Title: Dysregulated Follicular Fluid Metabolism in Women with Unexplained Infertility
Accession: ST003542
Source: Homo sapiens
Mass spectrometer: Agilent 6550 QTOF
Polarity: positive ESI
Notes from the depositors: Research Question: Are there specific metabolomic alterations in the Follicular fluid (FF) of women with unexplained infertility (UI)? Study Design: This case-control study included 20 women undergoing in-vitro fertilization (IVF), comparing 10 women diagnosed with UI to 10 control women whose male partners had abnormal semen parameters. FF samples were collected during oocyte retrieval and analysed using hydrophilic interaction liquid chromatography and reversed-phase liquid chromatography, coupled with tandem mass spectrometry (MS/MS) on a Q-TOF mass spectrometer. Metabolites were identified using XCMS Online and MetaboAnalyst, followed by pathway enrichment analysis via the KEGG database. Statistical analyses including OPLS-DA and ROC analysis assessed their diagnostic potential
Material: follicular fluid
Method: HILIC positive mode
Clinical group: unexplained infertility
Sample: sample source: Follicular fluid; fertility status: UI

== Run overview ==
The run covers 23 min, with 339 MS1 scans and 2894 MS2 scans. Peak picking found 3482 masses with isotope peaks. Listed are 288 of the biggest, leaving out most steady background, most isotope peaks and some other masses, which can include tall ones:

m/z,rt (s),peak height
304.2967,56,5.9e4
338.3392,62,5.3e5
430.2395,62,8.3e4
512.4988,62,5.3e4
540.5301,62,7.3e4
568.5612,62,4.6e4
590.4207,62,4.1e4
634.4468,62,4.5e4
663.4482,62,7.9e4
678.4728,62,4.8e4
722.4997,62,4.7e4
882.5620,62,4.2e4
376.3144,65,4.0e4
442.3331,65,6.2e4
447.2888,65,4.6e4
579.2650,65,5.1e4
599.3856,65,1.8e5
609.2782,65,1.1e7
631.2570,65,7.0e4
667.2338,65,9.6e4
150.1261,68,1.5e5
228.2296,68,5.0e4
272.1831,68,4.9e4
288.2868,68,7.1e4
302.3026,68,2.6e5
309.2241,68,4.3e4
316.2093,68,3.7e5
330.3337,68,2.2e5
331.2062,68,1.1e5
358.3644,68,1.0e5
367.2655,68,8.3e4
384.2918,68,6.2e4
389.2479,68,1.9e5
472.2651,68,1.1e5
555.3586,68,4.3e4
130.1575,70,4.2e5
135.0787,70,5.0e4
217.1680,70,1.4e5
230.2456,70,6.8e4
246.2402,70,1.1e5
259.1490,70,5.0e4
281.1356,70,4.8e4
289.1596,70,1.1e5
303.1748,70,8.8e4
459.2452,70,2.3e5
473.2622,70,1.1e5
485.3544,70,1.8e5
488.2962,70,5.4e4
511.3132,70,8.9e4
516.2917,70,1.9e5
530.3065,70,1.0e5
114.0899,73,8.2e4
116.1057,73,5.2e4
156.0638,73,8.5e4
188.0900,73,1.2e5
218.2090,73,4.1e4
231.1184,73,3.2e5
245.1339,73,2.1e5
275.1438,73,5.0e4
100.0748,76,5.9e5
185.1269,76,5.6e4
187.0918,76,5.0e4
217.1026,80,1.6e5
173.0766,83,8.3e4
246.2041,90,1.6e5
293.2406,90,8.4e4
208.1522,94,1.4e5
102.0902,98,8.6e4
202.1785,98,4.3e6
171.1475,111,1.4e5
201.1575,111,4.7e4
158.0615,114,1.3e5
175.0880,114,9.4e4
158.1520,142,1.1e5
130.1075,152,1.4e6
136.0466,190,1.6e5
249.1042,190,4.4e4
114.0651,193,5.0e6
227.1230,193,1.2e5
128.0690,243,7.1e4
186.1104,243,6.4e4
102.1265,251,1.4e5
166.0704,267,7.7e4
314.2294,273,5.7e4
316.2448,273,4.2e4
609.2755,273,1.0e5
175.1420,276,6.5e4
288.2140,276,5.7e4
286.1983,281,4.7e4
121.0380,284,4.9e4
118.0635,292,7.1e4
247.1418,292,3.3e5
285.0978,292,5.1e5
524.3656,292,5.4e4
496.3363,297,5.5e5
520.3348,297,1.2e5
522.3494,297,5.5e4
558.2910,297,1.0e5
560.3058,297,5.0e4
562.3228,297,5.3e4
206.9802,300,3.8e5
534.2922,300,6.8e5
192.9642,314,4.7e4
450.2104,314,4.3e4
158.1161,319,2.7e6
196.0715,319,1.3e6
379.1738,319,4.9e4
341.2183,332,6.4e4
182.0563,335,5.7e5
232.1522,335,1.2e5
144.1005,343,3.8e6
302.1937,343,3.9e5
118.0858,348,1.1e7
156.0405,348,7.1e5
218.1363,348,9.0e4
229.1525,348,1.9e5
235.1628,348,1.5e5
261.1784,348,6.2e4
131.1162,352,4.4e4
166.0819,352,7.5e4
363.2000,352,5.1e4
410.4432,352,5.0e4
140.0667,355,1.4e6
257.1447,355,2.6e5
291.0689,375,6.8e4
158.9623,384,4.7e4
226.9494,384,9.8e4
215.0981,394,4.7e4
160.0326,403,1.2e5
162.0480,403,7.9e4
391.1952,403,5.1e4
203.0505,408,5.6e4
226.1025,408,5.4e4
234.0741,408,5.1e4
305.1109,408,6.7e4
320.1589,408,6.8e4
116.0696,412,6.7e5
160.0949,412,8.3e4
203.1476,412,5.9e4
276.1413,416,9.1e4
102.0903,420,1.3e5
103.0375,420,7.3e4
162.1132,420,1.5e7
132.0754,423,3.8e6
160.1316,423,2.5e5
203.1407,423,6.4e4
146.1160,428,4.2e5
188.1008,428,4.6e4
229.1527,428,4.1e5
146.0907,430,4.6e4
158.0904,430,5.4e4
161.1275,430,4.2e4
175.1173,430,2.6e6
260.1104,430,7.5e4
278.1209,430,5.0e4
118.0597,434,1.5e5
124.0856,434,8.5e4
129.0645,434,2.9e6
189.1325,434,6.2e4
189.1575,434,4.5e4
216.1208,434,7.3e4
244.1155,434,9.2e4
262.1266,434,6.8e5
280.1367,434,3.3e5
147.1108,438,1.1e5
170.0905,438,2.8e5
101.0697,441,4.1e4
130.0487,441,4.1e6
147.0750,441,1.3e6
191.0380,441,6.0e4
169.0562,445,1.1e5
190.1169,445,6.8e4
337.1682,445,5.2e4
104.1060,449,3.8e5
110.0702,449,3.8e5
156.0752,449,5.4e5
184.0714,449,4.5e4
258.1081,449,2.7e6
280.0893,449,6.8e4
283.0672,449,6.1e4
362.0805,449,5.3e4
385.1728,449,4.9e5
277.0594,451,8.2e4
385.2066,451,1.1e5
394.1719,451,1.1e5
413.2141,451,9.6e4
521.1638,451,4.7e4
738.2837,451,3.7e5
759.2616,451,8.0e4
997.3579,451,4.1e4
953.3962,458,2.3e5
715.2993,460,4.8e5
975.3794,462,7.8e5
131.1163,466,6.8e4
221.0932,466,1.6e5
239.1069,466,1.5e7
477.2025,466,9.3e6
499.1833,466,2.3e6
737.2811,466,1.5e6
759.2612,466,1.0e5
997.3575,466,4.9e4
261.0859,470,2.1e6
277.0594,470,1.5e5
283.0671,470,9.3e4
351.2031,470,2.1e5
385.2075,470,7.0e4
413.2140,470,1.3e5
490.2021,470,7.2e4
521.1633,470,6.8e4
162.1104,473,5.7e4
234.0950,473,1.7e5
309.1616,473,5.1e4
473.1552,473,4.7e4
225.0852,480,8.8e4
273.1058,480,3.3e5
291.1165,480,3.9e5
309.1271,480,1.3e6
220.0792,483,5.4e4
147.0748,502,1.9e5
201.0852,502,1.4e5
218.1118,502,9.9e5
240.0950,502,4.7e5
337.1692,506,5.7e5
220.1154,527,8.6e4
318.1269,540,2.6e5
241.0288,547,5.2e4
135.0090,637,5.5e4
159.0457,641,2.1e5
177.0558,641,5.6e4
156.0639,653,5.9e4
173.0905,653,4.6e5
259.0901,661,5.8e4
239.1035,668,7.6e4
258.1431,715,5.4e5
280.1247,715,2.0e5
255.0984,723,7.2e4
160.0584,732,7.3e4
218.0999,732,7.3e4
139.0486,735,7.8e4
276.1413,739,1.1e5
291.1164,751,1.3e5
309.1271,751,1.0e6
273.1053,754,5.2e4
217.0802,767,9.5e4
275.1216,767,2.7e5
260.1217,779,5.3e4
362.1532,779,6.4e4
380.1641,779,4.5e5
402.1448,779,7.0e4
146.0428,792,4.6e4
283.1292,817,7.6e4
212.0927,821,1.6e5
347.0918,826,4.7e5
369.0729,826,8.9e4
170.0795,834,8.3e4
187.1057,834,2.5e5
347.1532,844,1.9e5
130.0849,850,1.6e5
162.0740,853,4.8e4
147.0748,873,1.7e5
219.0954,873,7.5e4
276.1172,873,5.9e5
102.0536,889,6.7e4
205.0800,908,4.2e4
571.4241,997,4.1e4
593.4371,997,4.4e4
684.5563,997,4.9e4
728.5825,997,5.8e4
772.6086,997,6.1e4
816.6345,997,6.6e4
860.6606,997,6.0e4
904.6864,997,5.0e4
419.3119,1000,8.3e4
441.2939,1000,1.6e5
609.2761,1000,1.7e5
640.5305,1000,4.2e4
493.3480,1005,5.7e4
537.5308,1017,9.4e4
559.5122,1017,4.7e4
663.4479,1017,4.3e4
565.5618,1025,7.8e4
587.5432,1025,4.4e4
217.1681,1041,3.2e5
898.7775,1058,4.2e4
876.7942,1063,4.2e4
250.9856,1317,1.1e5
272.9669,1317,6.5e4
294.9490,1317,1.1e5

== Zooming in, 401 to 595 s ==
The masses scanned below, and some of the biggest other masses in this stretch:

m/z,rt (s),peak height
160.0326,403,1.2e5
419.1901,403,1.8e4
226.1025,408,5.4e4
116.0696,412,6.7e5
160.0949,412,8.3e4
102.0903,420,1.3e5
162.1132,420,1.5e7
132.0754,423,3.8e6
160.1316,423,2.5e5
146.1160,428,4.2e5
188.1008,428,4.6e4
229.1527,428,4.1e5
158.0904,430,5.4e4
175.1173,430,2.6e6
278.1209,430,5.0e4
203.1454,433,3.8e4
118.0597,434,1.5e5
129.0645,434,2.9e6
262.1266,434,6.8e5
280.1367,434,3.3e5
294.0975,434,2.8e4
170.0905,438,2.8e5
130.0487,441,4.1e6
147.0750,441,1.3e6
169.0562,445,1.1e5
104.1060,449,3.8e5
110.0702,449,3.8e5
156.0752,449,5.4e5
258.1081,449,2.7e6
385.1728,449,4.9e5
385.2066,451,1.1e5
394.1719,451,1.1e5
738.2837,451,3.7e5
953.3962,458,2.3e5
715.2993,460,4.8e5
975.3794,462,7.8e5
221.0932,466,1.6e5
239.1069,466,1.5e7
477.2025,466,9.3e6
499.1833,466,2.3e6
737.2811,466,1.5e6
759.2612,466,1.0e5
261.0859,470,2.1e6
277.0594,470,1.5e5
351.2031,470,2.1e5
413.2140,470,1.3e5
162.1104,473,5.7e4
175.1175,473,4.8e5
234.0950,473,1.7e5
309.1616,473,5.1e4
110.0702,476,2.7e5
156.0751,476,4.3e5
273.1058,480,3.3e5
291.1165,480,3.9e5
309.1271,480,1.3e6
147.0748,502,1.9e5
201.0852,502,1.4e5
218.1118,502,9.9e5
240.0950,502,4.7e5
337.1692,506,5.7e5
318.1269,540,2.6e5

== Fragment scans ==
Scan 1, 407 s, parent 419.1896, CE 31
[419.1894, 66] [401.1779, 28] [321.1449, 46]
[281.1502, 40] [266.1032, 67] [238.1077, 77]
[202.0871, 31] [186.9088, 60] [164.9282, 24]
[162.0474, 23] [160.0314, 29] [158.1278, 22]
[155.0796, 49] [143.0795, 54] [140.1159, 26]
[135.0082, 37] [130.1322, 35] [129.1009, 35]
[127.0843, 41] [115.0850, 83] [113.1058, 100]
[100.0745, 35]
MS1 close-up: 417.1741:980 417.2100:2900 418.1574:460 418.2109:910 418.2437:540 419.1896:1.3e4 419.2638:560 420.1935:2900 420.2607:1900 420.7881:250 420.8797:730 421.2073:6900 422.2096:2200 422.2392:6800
Precursor loses H2O to 401.1779. Small ions: 143.0795 C6H11N2O2+, 130.1322 C6H16N3+, 115.0850 C5H11N2O+, 113.1058 C6H13N2+.

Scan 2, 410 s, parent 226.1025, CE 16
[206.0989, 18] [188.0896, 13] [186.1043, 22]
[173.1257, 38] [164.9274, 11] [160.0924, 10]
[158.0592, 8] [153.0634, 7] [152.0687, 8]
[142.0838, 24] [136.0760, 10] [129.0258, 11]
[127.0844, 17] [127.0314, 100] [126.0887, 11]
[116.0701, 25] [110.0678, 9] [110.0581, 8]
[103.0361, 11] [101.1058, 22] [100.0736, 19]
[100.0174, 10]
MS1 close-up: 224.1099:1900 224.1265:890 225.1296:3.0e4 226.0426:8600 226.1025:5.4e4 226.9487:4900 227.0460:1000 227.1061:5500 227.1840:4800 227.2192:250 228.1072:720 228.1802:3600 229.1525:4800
Ion formula probably C9H17NNaO4+. Another ion of the same compound would help confirm this. Much of the strong signal is not assigned to this ion.

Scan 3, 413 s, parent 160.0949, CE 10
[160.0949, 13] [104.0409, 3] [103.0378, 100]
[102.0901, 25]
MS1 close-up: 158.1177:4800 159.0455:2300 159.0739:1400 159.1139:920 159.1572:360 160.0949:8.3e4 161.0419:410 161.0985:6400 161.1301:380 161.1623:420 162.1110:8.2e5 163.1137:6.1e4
C7H14NO3+; most likely C7H13NO3 as [M+H]+. No structure assigned. Estimated probability 0.85.
Peak assignments:
102.0901 C5H12NO+
103.0378 C4H7O3+
160.0949 C7H14NO3+ (precursor)

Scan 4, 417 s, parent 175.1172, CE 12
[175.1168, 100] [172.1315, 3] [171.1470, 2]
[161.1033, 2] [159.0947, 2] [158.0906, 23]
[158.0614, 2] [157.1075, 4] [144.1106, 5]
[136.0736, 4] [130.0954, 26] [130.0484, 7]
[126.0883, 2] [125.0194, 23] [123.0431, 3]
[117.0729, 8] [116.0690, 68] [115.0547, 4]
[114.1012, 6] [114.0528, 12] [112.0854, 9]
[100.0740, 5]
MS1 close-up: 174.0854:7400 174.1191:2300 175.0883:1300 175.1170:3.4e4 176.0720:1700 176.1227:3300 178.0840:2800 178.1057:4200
C6H15N4O2+; most likely C6H14N4O2 as [M+H]+. No structure assigned. Estimated probability 0.93.
Peak assignments:
100.0740 C5H10NO+
112.0854 C5H10N3+
114.1012 C5H12N3+
116.0690 C5H10NO2+
157.1075 C6H13N4O+
158.0906 C6H12N3O2+
175.1168 C6H15N4O2+ (precursor)
Structure candidates for C6H14N4O2 [M+H]+, most likely first:
Arginine, NC(N)=NCCCC(N)C(=O)O: 0.19
something else: 0.81

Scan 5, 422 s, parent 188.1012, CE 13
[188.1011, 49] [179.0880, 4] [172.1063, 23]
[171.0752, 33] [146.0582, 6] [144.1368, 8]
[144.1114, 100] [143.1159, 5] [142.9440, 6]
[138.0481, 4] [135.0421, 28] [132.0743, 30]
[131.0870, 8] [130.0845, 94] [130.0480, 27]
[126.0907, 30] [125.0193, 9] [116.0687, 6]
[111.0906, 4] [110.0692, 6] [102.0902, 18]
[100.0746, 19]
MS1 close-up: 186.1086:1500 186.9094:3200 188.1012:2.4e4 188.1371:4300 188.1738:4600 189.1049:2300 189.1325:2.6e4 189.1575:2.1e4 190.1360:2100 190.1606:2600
Ion formula probably C7H14N3O3+. Estimated probability 0.62.
Peak assignments:
100.0746 C5H10NO+
102.0902 C5H12NO+
116.0687 C5H10NO2+
130.0480 C5H8NO3+
130.0845 C6H12NO2+
144.1114 C6H14N3O+
171.0752 C7H11N2O3+
188.1011 C7H14N3O3+ (precursor)

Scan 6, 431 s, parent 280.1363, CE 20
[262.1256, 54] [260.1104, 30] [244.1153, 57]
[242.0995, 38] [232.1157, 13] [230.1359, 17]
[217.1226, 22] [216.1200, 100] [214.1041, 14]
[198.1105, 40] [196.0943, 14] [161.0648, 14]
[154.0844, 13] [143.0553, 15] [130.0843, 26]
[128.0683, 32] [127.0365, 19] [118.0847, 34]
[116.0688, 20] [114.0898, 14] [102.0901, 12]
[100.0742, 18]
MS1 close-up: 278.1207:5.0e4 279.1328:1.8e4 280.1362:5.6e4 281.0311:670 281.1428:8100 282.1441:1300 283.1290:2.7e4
C11H22NO7+; most likely C11H21NO7 as [M+H]+. No structure assigned. Estimated probability 0.97.
Peak assignments:
100.0742 C5H10NO+
102.0901 C5H12NO+
114.0898 C6H12NO+
116.0688 C5H10NO2+
118.0847 C5H12NO2+
130.0843 C6H12NO2+
154.0844 C8H12NO2+
196.0943 C10H14NO3+
198.1105 C10H16NO3+
216.1200 C10H18NO4+
232.1157 C10H18NO5+
244.1153 C11H18NO5+
262.1256 C11H20NO6+
Structure candidates for C11H21NO7 [M+H]+, most likely first:
CC(C)C(NCC(=O)C(O)C(O)C(O)CO)C(=O)O: 0.07
N-(1-Deoxy-1-fructosyl)valine, CC(C)C(NCC1(O)OC(CO)C(O)C1O)C(=O)O: 0.06
N-(1-deoxy-fructopyranos-1-yl)-valine betaine, CC(C)C(NCC1(O)OCC(O)C(O)C1O)C(=O)O: 0.04
something else: 0.83

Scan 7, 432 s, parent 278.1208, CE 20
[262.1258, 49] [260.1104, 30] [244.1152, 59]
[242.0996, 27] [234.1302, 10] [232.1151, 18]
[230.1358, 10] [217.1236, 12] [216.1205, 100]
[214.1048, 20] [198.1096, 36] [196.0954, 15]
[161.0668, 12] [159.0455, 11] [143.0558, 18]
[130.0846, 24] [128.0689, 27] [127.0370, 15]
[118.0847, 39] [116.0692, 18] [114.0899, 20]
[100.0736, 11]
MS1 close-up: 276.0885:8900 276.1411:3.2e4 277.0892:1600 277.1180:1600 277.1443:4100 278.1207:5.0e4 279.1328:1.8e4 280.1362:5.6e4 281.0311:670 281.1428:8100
Ion formula probably C11H20NO7+. Another ion of the same compound would help confirm this. Estimated probability 0.89.
Peak assignments:
114.0899 C6H12NO+
116.0692 C5H10NO2+
118.0847 C5H12NO2+
127.0370 C6H7O3+
128.0689 C6H10NO2+
130.0846 C6H12NO2+
196.0954 C10H14NO3+
214.1048 C10H16NO4+
216.1205 C10H18NO4+
232.1151 C10H18NO5+
242.0996 C11H16NO5+
260.1104 C11H18NO6+

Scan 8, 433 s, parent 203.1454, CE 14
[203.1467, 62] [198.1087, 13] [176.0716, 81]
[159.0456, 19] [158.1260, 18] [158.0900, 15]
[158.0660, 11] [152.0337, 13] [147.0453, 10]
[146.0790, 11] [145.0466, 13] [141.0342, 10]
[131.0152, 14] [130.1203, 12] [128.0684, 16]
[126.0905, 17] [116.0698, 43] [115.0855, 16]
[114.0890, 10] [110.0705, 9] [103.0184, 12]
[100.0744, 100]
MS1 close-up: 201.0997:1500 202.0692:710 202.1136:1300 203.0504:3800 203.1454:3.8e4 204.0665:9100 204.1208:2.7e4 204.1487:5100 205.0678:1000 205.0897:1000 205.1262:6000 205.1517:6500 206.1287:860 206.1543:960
Unassigned.

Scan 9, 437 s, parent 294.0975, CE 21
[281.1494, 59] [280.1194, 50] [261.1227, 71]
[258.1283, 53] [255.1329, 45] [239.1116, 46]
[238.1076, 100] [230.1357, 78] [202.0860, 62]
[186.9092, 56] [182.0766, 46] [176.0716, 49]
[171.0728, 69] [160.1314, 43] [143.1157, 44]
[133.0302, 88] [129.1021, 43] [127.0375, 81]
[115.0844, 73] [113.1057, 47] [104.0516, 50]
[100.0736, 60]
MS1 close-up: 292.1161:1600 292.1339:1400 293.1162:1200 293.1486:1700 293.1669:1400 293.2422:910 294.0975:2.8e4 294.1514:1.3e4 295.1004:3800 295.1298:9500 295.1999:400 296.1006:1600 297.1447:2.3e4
Small ions: 113.1057 C6H13N2+.

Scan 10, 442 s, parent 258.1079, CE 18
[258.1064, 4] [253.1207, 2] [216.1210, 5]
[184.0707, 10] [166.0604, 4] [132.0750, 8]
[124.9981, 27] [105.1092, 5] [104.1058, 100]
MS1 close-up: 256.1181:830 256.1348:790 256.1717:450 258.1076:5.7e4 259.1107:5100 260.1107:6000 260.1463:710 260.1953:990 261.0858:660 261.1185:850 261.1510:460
Composition C8H21NO6P+; not identified further. Estimated probability 1.00. Class: Glycerophospholipids.
Peak assignments:
104.1058 C5H14NO+
124.9981 C2H6O4P+
166.0604 C5H13NO3P+
184.0707 C5H15NO4P+
258.1064 C8H21NO6P+ (precursor)

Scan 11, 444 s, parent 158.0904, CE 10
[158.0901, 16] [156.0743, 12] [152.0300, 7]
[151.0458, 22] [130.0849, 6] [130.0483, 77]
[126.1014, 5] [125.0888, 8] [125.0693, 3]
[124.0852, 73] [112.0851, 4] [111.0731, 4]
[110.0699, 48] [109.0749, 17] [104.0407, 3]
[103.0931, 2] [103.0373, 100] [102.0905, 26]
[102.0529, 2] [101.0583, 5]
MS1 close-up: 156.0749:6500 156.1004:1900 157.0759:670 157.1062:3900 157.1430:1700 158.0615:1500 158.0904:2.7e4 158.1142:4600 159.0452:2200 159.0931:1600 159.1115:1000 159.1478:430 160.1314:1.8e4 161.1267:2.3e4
This mass peaks at the same time as that of scan 4, and together they fit one molecule, C6H14N4O2, as [M+H]+ there and [M+H-NH3]+ here. That would make the ion C6H12N3O2+.

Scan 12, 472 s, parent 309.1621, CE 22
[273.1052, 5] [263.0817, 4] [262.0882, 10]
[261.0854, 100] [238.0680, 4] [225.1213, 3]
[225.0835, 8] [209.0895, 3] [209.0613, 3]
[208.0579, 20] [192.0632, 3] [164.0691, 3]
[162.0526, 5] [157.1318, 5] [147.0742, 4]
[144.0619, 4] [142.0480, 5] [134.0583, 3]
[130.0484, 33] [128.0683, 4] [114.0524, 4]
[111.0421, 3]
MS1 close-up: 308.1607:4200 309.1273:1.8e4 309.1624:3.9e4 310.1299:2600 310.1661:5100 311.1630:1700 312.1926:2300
No confident match or formula.

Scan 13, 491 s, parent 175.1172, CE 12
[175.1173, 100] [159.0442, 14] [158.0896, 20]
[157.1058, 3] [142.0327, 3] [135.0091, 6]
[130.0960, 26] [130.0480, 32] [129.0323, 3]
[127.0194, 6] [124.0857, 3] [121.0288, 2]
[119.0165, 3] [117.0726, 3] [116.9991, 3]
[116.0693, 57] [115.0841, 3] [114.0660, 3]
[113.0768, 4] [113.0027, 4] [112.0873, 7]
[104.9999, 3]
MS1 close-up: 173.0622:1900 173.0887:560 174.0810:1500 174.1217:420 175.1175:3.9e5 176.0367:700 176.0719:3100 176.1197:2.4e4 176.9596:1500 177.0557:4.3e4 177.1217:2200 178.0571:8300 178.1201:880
Ion formula probably C6H15N4O2+. A better scan would help confirm this.

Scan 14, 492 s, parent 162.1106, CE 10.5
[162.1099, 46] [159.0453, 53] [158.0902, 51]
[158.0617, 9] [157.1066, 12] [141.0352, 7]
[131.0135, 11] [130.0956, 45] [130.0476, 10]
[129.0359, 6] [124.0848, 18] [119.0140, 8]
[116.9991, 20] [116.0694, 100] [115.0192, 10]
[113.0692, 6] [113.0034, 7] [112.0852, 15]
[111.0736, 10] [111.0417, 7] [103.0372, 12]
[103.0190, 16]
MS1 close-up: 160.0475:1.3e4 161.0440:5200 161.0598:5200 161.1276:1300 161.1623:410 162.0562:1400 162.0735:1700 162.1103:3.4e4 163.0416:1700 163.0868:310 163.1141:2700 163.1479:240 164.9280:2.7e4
Ion formula probably C7H16NO3+. The call may need more than this one scan. Much of the strong signal is not assigned to this ion.

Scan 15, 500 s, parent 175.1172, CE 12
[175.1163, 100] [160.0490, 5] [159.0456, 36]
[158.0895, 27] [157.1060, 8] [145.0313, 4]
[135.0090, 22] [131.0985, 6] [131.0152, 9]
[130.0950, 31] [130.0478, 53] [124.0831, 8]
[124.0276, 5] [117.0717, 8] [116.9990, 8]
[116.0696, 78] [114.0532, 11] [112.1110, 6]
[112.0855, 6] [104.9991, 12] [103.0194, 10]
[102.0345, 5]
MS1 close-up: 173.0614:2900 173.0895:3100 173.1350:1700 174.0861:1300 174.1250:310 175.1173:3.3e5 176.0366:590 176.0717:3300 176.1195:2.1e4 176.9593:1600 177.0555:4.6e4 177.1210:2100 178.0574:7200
Ion formula probably C6H15N4O2+. A better scan would help confirm this.

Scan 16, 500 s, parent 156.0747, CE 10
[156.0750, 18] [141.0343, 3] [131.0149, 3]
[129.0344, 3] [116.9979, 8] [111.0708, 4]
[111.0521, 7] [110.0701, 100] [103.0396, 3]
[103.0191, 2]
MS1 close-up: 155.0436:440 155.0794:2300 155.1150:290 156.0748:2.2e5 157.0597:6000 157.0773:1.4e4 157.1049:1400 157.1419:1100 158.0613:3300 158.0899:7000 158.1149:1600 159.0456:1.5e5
[M+H]+ of C6H9N3O2, probably histidine, NC(Cc1c[nH]cn1)C(=O)O. A better scan would help confirm this. Estimated probability 0.86.
Peak assignments:
110.0701 C5H8N3+ histidine immonium
156.0750 C6H10N3O2+ (precursor)
Structure candidates for C6H9N3O2 [M+H]+, most likely first:
histidine, NC(Cc1c[nH]cn1)C(=O)O: 0.86
something else: 0.14

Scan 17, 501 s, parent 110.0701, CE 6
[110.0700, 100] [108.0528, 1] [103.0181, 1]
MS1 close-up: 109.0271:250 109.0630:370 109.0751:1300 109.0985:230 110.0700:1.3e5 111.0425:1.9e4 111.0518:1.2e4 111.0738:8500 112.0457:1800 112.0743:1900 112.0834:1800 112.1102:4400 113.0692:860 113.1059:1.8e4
Comes out with scan 16, whose fragments include this mass, so it may be a piece broken off in the ion source. Without that clue: Composition C5H8N3+; not identified further. Possibly formed in the source.

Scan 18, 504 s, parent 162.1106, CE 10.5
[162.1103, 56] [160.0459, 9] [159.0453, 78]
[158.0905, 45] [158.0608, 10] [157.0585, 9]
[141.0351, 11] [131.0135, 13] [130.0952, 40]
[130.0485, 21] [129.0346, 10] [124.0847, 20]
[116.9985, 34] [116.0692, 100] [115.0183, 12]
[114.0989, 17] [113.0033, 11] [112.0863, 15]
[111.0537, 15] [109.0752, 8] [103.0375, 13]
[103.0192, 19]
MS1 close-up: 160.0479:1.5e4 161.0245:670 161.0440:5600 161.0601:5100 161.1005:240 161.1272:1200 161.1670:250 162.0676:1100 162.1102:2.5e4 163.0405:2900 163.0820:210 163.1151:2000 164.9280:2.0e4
Ion formula probably C7H16NO3+. The call may need more than this one scan. Much of the strong signal is not assigned to this ion.

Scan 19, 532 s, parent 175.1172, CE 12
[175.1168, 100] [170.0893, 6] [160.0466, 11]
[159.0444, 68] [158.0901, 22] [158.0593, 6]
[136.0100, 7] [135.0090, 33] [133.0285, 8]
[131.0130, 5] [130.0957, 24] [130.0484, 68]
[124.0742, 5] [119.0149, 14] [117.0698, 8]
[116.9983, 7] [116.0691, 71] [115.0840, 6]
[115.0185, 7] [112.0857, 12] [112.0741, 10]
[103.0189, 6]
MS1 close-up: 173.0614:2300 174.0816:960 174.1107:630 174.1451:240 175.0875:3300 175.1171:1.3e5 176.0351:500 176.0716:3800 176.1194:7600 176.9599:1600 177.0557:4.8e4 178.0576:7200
Ion formula probably C6H15N4O2+.

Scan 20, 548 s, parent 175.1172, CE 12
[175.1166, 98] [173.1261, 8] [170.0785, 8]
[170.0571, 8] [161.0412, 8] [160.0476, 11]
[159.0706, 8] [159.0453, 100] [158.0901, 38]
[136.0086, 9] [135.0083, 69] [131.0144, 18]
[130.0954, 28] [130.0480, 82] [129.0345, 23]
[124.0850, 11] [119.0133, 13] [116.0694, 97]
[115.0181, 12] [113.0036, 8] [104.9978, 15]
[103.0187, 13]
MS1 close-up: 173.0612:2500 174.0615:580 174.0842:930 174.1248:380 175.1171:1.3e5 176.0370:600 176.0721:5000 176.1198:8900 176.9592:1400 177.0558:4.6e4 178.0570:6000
Ion formula probably C6H15N4O2+.

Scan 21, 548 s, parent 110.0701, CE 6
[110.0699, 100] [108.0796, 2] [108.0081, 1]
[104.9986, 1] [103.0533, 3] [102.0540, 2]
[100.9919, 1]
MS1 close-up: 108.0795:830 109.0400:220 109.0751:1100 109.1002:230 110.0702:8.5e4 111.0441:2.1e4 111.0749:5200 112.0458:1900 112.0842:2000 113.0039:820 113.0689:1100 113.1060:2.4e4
This mass peaks at the same time as that of scan 16, which has this ion among its fragments, so it may be a piece formed before the scan. Without that clue: Ion formula probably C5H8N3+. A better scan would help confirm this.

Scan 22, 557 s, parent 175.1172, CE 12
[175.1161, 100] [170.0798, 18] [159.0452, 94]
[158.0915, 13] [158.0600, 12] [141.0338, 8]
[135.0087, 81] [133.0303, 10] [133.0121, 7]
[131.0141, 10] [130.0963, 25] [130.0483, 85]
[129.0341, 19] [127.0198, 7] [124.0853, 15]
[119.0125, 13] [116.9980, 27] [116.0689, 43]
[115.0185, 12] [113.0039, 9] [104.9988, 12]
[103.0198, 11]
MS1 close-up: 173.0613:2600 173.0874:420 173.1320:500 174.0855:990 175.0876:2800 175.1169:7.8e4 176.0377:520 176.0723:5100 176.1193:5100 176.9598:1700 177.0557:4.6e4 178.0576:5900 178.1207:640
Ion formula probably C6H15N4O2+. Much of the strong signal is not assigned to this ion.

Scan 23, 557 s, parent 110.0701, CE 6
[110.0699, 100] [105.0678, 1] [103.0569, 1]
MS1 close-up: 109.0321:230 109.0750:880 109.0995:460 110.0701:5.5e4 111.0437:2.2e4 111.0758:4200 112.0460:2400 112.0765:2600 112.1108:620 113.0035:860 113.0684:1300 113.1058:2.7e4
This mass peaks at the same time as that of scan 16, which has this ion among its fragments, so it may be a piece formed before the scan. Going by this scan only: Ion formula probably C5H8N3+. A better scan would help confirm this.

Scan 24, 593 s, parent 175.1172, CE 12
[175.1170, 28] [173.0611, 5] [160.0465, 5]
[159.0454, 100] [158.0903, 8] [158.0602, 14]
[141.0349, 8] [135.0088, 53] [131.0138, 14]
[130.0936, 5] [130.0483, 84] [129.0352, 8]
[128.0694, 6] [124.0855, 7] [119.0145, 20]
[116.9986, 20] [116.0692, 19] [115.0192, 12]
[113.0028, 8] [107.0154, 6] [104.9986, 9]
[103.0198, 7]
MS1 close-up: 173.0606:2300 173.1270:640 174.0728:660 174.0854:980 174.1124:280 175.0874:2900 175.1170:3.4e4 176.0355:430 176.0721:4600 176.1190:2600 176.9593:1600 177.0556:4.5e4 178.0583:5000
Ion formula probably C6H15N4O2+. Much of the strong signal is not assigned to this ion.

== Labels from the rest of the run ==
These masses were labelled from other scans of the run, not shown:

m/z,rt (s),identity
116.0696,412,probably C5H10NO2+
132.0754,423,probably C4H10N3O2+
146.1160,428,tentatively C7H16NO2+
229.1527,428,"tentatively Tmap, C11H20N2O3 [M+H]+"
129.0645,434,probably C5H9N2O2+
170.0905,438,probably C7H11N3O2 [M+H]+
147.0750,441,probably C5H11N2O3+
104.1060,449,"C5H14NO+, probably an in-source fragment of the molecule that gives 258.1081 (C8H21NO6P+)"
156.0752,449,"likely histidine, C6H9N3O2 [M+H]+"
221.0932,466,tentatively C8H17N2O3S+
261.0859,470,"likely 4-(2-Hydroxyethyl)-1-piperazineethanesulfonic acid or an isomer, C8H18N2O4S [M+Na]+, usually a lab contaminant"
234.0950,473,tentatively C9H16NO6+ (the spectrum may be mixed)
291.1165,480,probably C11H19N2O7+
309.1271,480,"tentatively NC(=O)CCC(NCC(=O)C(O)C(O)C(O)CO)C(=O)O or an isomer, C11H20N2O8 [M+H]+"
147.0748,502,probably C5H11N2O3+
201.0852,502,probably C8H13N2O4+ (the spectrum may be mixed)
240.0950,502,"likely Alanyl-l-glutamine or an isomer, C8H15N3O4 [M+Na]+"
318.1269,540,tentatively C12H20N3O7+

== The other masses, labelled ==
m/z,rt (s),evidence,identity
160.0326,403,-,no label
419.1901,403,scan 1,no label
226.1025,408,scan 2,tentatively C9H17NNaO4+ (the spectrum may be mixed)
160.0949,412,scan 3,probably C7H13NO3 [M+H]+
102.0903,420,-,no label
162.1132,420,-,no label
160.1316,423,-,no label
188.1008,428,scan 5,tentatively C7H14N3O3+
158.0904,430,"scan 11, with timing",probably [M+H-NH3]+ of the molecule that gives 175.1173 (C6H14N4O2)
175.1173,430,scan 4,probably C6H14N4O2 [M+H]+
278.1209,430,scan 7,tentatively C11H20NO7+
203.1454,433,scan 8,no label
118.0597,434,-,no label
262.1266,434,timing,probably [M+H-H2O]+ of the molecule that gives 280.1367 (C11H21NO7)
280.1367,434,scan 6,probably C11H21NO7 [M+H]+
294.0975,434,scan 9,no label
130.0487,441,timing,probably [M+H-NH3]+ of the molecule that gives 147.0750 (C5H10N2O3)
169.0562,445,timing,probably [M+Na]+ of the molecule that gives 147.0750 (C5H10N2O3)
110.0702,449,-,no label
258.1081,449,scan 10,C8H21NO6P+
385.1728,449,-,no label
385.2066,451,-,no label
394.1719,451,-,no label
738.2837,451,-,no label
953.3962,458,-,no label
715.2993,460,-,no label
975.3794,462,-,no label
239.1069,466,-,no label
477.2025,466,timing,"probably [2M+H]+ of the molecule that gives 261.0859 (C8H18N2O4S), usually a lab contaminant"
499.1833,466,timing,"probably [2M+Na]+ of the molecule that gives 261.0859 (C8H18N2O4S), usually a lab contaminant"
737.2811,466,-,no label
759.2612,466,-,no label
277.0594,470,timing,"probably [M+K]+ of the molecule that gives 261.0859 (C8H18N2O4S), usually a lab contaminant"
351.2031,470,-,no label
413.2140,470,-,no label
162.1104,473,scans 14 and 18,tentatively C7H16NO3+ (the spectrum may be mixed)
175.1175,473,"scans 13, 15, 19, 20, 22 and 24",tentatively C6H15N4O2+
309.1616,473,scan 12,no label
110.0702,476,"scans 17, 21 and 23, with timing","C5H8N3+, probably an in-source fragment of the molecule that gives 156.0751 (likely histidine)"
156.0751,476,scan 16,"likely histidine, C6H9N3O2 [M+H]+"
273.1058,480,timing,probably [M+H-2H2O]+ of the molecule that gives 309.1271 (tentatively NC(=O)CCC(NCC(=O)C(O)C(O)C(O)CO)C(=O)O or an isomer)
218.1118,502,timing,probably [M+H]+ of the molecule that gives 240.0950 (likely Alanyl-l-glutamine or an isomer)
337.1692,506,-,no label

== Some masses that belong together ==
- At 430 s, 2 masses probably come from one molecule, C6H14N4O2: 175.1173 [M+H]+ and 158.0904 [M+H-NH3]+.
- At 434 s, 2 masses probably come from one molecule, C11H21NO7: 280.1367 [M+H]+ and 262.1266 [M+H-H2O]+.
- At 441 s, 3 masses probably come from one molecule, C5H10N2O3: 147.0750 [M+H]+, 169.0562 [M+Na]+ and 130.0487 [M+H-NH3]+.
- At 470 s, 4 masses probably come from one molecule, likely 4-(2-Hydroxyethyl)-1-piperazineethanesulfonic acid or an isomer (C8H18N2O4S), usually a lab contaminant: 261.0859 [M+Na]+, 277.0594 [M+K]+, 477.2025 [2M+H]+ and 499.1833 [2M+Na]+.
- At 476 s, 2 masses probably come from one molecule, likely histidine (C6H9N3O2): 156.0751 [M+H]+ and 110.0702 fragment.
- At 480 s, 2 masses probably come from one molecule, tentatively NC(=O)CCC(NCC(=O)C(O)C(O)C(O)CO)C(=O)O or an isomer (C11H20N2O8): 309.1271 [M+H]+ and 273.1058 [M+H-2H2O]+.
- At 502 s, 2 masses probably come from one molecule, likely Alanyl-l-glutamine or an isomer (C8H15N3O4): 240.0950 [M+Na]+ and 218.1118 [M+H]+.